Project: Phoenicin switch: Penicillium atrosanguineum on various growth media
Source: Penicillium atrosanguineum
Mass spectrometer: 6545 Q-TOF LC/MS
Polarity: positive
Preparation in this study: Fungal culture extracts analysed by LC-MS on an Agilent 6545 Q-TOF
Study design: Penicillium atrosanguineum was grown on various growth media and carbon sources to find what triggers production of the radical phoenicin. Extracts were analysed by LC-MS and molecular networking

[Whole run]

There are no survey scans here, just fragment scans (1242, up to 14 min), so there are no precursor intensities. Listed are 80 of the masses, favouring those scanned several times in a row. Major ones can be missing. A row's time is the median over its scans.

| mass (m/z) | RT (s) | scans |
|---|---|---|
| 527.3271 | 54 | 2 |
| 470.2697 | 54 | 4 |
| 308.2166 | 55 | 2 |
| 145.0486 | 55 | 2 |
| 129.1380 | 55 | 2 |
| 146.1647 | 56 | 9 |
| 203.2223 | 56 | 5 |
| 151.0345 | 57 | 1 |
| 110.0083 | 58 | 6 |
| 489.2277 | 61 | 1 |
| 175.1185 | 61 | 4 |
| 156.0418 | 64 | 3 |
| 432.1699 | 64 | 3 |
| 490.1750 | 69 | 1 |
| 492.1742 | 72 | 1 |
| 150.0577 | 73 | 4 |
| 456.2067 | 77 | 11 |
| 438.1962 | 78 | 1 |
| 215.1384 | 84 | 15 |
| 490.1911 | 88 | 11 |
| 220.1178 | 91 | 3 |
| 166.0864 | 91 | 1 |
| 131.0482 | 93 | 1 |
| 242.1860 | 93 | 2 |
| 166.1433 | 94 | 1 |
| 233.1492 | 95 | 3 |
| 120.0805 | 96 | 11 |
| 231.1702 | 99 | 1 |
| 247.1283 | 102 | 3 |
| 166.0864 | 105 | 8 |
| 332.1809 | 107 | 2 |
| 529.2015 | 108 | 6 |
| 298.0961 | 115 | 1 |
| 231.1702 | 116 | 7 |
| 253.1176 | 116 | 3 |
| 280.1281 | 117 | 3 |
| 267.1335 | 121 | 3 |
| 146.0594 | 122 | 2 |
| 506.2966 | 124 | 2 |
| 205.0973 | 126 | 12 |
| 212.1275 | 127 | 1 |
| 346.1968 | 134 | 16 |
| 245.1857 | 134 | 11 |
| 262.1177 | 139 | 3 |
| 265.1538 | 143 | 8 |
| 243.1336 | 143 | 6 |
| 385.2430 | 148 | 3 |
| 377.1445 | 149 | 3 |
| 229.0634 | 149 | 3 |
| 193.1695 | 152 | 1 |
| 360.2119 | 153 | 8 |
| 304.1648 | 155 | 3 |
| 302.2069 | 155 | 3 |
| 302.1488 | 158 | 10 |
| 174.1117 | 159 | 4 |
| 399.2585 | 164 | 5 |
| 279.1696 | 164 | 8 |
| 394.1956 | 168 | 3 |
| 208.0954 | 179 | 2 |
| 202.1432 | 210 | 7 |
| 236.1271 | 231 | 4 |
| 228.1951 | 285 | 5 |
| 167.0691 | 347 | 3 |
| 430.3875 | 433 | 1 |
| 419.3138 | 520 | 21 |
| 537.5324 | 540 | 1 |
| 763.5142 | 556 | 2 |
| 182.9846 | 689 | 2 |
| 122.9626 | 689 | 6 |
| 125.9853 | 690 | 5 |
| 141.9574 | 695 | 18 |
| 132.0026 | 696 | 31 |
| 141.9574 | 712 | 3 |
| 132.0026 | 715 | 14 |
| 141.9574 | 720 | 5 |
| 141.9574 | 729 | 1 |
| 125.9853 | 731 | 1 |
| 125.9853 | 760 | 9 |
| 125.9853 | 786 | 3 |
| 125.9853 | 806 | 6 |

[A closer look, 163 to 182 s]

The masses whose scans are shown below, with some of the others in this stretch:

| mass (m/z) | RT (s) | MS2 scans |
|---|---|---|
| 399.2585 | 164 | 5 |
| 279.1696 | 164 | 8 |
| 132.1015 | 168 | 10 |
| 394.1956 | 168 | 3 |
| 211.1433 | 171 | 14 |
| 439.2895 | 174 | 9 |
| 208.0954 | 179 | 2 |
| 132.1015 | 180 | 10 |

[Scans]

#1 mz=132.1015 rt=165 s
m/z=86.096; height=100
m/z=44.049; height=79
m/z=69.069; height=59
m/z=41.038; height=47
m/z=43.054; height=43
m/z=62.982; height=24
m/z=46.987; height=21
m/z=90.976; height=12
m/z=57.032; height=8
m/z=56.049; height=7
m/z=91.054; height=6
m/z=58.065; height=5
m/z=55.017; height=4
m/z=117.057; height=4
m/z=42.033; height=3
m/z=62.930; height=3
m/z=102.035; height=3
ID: Ion formula C6H14NO2+; adduct and structure open. Estimated probability 1.00. Class: Carboxylic acids and derivatives. May be an in-source fragment.
Annotated peaks: 41.038: C3H5+; 43.054: C3H7+; 44.049: C2H6N+; 55.017: C3H3O+; 56.049: C3H6N+; 58.065: C3H8N+; 69.069: C5H9+; 86.096: C5H12N+

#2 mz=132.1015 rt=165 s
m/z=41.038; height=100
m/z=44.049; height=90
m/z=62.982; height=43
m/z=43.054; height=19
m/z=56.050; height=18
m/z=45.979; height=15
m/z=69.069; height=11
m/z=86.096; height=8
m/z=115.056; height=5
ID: Ion formula C6H14NO2+; adduct and structure open. Estimated probability 1.00. Class: Carboxylic acids and derivatives. May be an in-source fragment.
Annotated peaks: 41.038: C3H5+; 43.054: C3H7+; 44.049: C2H6N+; 56.050: C3H6N+; 69.069: C5H9+; 86.096: C5H12N+

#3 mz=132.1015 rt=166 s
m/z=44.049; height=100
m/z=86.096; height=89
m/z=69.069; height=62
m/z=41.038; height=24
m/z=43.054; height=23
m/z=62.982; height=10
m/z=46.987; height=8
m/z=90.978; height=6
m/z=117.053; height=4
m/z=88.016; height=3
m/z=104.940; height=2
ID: Ion formula C6H14NO2+; adduct and structure open. Estimated probability 1.00. Class: Carboxylic acids and derivatives. May be an in-source fragment.
Annotated peaks: 41.038: C3H5+; 43.054: C3H7+; 44.049: C2H6N+; 69.069: C5H9+; 86.096: C5H12N+

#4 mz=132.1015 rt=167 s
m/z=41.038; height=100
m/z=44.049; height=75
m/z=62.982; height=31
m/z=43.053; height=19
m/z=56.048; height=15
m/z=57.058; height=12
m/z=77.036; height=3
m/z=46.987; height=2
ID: Ion formula C6H14NO2+; adduct and structure open. May be an in-source fragment. Estimated probability 1.00.
Annotated peaks: 41.038: C3H5+; 44.049: C2H6N+

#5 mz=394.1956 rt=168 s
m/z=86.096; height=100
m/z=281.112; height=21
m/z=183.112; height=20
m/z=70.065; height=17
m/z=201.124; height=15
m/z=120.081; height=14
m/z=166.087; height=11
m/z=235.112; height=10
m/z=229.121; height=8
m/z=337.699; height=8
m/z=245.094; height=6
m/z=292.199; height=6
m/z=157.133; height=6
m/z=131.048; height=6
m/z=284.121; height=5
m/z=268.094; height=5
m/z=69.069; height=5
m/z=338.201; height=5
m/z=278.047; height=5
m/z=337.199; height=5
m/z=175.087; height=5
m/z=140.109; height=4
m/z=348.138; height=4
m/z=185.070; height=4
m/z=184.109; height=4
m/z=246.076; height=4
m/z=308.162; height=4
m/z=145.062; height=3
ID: Likely formula C19H27N3O6 ([M+H]+, ion C19H28N3O6+). Estimated probability 0.95.
Annotated peaks: 70.065: C4H8N+; 86.096: C5H12N+; 120.081: C8H10N+; 157.133: C8H17N2O+; 166.087: C9H12NO2+; 175.087: C10H11N2O+; 183.112: C9H15N2O2+; 185.070: C11H9N2O+; 201.124: C9H17N2O3+; 235.112: C17H15O+; 268.094: C11H14N3O5+; 281.112: C13H17N2O5+

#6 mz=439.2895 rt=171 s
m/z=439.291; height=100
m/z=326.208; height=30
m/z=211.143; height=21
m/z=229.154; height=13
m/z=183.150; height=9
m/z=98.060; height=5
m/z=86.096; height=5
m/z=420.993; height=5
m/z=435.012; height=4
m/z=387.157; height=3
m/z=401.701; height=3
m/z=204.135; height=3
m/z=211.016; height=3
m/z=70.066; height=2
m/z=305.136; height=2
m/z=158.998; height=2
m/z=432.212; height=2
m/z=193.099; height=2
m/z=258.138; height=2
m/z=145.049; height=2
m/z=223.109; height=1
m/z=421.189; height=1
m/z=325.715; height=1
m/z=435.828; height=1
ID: Likely formula C22H38N4O5 ([M+H]+, ion C22H39N4O5+). Estimated probability 0.94. Class: Polypeptides.
Structure candidates for C22H38N4O5 [M+H]+, most likely first: CC(C)CC(N)C(=O)N1CCCC1C(=O)N1CCCC1C(=O)NC(CC(C)C)C(=O)O: 0.12; CCC(C)C(NC(=O)C1CCCN1C(=O)C1CCCN1C(=O)C(N)CC(C)C)C(=O)O (in silico): 0.07; CCC(C)C(N)C(=O)N1CCCC1C(=O)N1CCCC1C(=O)NC(C(=O)O)C(C)CC (in silico): 0.04; something else: 0.77
Annotated peaks: 70.066: C4H8N+; 86.096: C5H12N+; 98.060: C5H8NO+; 145.049: C6H9O4+; 183.150: C10H19N2O+; 204.135: C8H18N3O3+; 223.109: C11H15N2O3+; 229.154: C11H21N2O3+; 326.208: C16H28N3O4+; 439.291: C22H39N4O5+ precursor

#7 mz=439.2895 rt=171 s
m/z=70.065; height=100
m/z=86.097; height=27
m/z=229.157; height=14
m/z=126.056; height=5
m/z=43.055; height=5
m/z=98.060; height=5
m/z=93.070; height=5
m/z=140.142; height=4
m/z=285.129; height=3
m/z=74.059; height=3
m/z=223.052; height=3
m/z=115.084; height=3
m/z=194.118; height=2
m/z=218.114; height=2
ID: Likely formula C22H38N4O5 ([M+H]+, ion C22H39N4O5+). Estimated probability 0.97. Class: Polypeptides.
Structure candidates for C22H38N4O5 [M+H]+, most likely first: CC(C)CC(N)C(=O)N1CCCC1C(=O)N1CCCC1C(=O)NC(CC(C)C)C(=O)O: 0.05; CCC(C)C(N)C(=O)N1CCCC1C(=O)N1CCCC1C(=O)NC(C(=O)O)C(C)CC (in silico): 0.04; CCC(C)C(NC(=O)C1CCCN1C(=O)C1CCCN1C(=O)C(N)CC(C)C)C(=O)O (in silico): 0.04; something else: 0.87
Annotated peaks: 43.055: C3H7+; 70.065: C4H8N+; 86.097: C5H12N+; 93.070: C7H9+; 98.060: C5H8NO+; 126.056: C6H8NO2+; 229.157: C14H19N3+•

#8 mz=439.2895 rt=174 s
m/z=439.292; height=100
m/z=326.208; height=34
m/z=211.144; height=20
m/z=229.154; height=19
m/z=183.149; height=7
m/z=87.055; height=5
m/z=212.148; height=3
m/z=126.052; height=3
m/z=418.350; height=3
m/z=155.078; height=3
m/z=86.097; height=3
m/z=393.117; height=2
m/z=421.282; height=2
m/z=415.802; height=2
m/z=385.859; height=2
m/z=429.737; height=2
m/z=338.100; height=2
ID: Likely formula C22H38N4O5 ([M+H]+, ion C22H39N4O5+). Estimated probability 0.96. Class: Polypeptides.
Structure candidates for C22H38N4O5 [M+H]+, most likely first: CC(C)CC(N)C(=O)N1CCCC1C(=O)N1CCCC1C(=O)NC(CC(C)C)C(=O)O: 0.09; CCC(C)C(N)C(=O)N1CCCC1C(=O)N1CCCC1C(=O)NC(CC(C)C)C(=O)O (in silico): 0.07; CCC(C)C(NC(=O)C1CCCN1C(=O)C1CCCN1C(=O)C(N)CC(C)C)C(=O)O (in silico): 0.04; CCC(C)C(N)C(=O)N1CCCC1C(=O)N1CCCC1C(=O)NC(C(=O)O)C(C)CC (in silico): 0.04; something else: 0.76
Annotated peaks: 86.097: C5H12N+; 87.055: C3H7N2O+; 183.149: C10H19N2O+; 211.144: C11H19N2O2+; 229.154: C11H21N2O3+; 326.208: C16H28N3O4+; 421.282: C22H37N4O4+; 439.292: C22H39N4O5+ precursor

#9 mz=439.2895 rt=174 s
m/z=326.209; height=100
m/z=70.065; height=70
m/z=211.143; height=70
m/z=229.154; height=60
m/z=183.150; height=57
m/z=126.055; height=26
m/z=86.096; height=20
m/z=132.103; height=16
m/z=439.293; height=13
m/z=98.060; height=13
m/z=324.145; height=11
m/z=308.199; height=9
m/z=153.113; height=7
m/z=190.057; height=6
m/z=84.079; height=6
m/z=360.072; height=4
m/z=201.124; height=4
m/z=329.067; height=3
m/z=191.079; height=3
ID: Likely formula C22H38N4O5 ([M+H]+, ion C22H39N4O5+). Estimated probability 0.98. Class: Polypeptides.
Structure candidates for C22H38N4O5 [M+H]+, most likely first: CC(C)CC(N)C(=O)N1CCCC1C(=O)N1CCCC1C(=O)NC(CC(C)C)C(=O)O: 0.04; CCC(C)C(NC(=O)C1CCCN1C(=O)C1CCCN1C(=O)C(N)CC(C)C)C(=O)O (in silico): 0.04; CCC(C)C(N)C(=O)N1CCCC1C(=O)N1CCCC1C(=O)NC(C(=O)O)C(C)CC (in silico): 0.03; CCC(C)C(N)C(=O)N1CCCC1C(=O)N1CCCC1C(=O)NC(CC(C)C)C(=O)O (in silico): 0.03; something else: 0.86
Annotated peaks: 70.065: C4H8N+; 86.096: C5H12N+; 98.060: C5H8NO+; 126.055: C6H8NO2+; 132.103: C6H14NO2+; 153.113: C7H13N4+; 183.150: C10H19N2O+; 211.143: C11H19N2O2+; 229.154: C11H21N2O3+; 439.293: C22H39N4O5+ precursor

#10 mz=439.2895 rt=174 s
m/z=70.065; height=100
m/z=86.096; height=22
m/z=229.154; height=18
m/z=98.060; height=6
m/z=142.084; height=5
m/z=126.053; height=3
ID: Likely formula C22H38N4O5 ([M+H]+, ion C22H39N4O5+). Estimated probability 0.99.
Structure candidates for C22H38N4O5 [M+H]+, most likely first: CC(C)CC(N)C(=O)N1CCCC1C(=O)N1CCCC1C(=O)NC(CC(C)C)C(=O)O: 0.05; CCC(C)C(N)C(=O)N1CCCC1C(=O)N1CCCC1C(=O)NC(C(=O)O)C(C)CC (in silico): 0.04; CCC(C)C(NC(=O)C1CCCN1C(=O)C1CCCN1C(=O)C(N)CC(C)C)C(=O)O (in silico): 0.04; something else: 0.87
Annotated peaks: 70.065: C4H8N+; 86.096: C5H12N+; 98.060: C5H8NO+; 229.154: C11H21N2O3+

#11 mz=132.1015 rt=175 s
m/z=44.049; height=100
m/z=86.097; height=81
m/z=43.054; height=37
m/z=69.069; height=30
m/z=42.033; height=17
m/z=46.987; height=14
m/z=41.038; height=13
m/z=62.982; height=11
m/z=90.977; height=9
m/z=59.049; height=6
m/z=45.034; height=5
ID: [M+H]+ of C6H13NO2. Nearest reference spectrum Leucine, CC(C)CC(N)C(=O)O; the fit is partial, so an isomer is as likely. Compound class: Carboxylic acids and derivatives.
Annotated peaks: 41.038: C3H5+; 43.054: C3H7+; 44.049: C2H6N+; 69.069: C5H9+; 86.097: C5H12N+

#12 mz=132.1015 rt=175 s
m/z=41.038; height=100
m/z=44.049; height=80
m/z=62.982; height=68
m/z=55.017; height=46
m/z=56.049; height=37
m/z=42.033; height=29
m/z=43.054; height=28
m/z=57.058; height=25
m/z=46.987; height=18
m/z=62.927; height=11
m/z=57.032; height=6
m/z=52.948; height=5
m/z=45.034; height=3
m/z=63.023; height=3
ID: Tentatively Leucine, CC(C)CC(N)C(=O)O or a related isomer (C6H13NO2, [M+H]+). Estimated probability 0.63. Class: Carboxylic acids and derivatives.
Annotated peaks: 41.038: C3H5+; 42.033: C2H4N+; 43.054: C3H7+; 44.049: C2H6N+; 55.017: C3H3O+; 56.049: C3H6N+

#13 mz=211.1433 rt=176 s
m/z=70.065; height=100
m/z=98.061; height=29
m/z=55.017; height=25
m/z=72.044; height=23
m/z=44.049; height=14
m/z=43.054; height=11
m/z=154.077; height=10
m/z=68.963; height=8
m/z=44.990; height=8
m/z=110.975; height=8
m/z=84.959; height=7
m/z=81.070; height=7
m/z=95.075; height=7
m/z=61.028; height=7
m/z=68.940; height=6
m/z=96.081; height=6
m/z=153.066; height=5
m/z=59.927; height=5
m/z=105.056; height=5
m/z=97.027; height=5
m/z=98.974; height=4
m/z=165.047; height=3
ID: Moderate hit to Cyclo(proline-leucine), CC(C)CC1NC(=O)C2CCCN2C1=O; C11H18N2O2 as [M+H]+. The formula is firmer than the structure. Class: Organic acids and derivatives > Carboxylic acids and derivatives.
Annotated peaks: 43.054: C3H7+; 44.049: C2H6N+; 70.065: C4H8N+; 72.044: C3H6NO+; 96.081: C6H10N+; 98.061: C5H8NO+; 153.066: C7H9N2O2+

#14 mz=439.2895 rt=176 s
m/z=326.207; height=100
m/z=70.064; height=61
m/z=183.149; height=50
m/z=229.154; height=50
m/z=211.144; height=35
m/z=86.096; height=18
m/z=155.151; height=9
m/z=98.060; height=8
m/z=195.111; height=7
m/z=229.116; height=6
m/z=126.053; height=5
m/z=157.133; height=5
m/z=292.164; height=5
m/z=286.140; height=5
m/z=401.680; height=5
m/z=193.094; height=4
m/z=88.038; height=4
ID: Likely formula C22H38N4O5 ([M+H]+, ion C22H39N4O5+). Estimated probability 0.98. Class: Polypeptides.
Structure candidates for C22H38N4O5 [M+H]+, most likely first: CC(C)CC(N)C(=O)N1CCCC1C(=O)N1CCCC1C(=O)NC(CC(C)C)C(=O)O: 0.04; CCC(C)C(NC(=O)C1CCCN1C(=O)C1CCCN1C(=O)C(N)CC(C)C)C(=O)O (in silico): 0.04; CCC(C)C(N)C(=O)N1CCCC1C(=O)N1CCCC1C(=O)NC(C(=O)O)C(C)CC (in silico): 0.03; CCC(C)C(N)C(=O)N1CCCC1C(=O)N1CCCC1C(=O)NC(CC(C)C)C(=O)O (in silico): 0.03; something else: 0.86
Annotated peaks: 86.096: C5H12N+; 98.060: C5H8NO+; 157.133: C8H17N2O+; 183.149: C10H19N2O+; 211.144: C11H19N2O2+; 229.154: C11H21N2O3+; 286.140: C12H20N3O5+; 326.207: C16H28N3O4+

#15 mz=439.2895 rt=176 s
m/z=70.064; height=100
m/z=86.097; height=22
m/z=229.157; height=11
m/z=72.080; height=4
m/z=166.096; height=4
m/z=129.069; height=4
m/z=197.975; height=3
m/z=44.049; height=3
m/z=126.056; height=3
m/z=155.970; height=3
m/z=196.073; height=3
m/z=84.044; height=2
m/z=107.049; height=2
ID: Likely formula C22H38N4O5 ([M+H]+, ion C22H39N4O5+). Estimated probability 0.97. Class: Polypeptides.
Structure candidates for C22H38N4O5 [M+H]+, most likely first: CC(C)CC(N)C(=O)N1CCCC1C(=O)N1CCCC1C(=O)NC(CC(C)C)C(=O)O: 0.05; CCC(C)C(N)C(=O)N1CCCC1C(=O)N1CCCC1C(=O)NC(C(=O)O)C(C)CC (in silico): 0.04; CCC(C)C(NC(=O)C1CCCN1C(=O)C1CCCN1C(=O)C(N)CC(C)C)C(=O)O (in silico): 0.04; something else: 0.87
Annotated peaks: 70.064: C4H8N+; 86.097: C5H12N+; 229.157: C14H19N3+•

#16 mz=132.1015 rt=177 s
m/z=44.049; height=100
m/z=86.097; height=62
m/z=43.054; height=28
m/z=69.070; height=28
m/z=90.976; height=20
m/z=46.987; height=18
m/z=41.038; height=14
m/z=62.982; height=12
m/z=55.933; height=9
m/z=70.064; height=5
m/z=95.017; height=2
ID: Tentatively Leucine, CC(C)CC(N)C(=O)O or a related isomer (C6H13NO2, [M+H]+). Estimated probability 0.54.
Annotated peaks: 41.038: C3H5+; 43.054: C3H7+; 44.049: C2H6N+; 69.070: C5H9+; 86.097: C5H12N+

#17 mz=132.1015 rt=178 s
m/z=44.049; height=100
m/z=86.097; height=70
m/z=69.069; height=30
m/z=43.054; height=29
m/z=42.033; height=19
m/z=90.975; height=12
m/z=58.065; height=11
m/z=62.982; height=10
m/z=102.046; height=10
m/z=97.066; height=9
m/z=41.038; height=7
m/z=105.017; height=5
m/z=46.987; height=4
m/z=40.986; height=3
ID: Tentatively Leucine, CC(C)CC(N)C(=O)O or a related isomer (C6H13NO2, [M+H]+). Estimated probability 0.54. Class: Carboxylic acids and derivatives.
Annotated peaks: 41.038: C3H5+; 42.033: C2H4N+; 43.054: C3H7+; 44.049: C2H6N+; 58.065: C3H8N+; 69.069: C5H9+; 86.097: C5H12N+

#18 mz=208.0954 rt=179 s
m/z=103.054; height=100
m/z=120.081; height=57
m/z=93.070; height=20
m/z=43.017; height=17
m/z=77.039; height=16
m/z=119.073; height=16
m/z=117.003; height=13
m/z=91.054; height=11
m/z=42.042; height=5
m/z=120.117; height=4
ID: N-acetylphenylalanine, C11H13NO3, [M+H]+, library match (level 2). SMILES CC(=O)NC(Cc1ccccc1)C(=O)O Stereochemistry is not determined. Class: Carboxylic acids and derivatives.
Annotated peaks: 43.017: C2H3O+; 77.039: C6H5+ phenyl; 91.054: C7H7+ benzyl/tropylium; 93.070: C7H9+; 103.054: C8H7+; 119.073: C8H9N+•; 120.081: C8H10N+ phenylalanine immonium

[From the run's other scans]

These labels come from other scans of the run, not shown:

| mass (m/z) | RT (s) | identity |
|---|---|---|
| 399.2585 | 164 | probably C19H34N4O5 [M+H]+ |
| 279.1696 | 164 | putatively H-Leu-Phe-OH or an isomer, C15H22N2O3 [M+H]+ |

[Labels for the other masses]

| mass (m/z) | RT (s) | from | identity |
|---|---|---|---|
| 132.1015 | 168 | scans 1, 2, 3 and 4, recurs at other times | C6H14NO2+ (perhaps background, or a peak's tail) |
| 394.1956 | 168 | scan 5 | probably C19H27N3O6 [M+H]+ |
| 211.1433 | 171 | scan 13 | tentatively Cyclo(proline-leucine) or an isomer, C11H18N2O2 [M+H]+ |
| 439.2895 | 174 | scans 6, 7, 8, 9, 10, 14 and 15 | probably C22H38N4O5 [M+H]+ |
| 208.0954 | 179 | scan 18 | putatively N-acetylphenylalanine, C11H13NO3 [M+H]+ |
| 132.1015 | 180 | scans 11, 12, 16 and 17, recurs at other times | tentatively Leucine or an isomer, C6H13NO2 [M+H]+ (perhaps background, or a peak's tail) |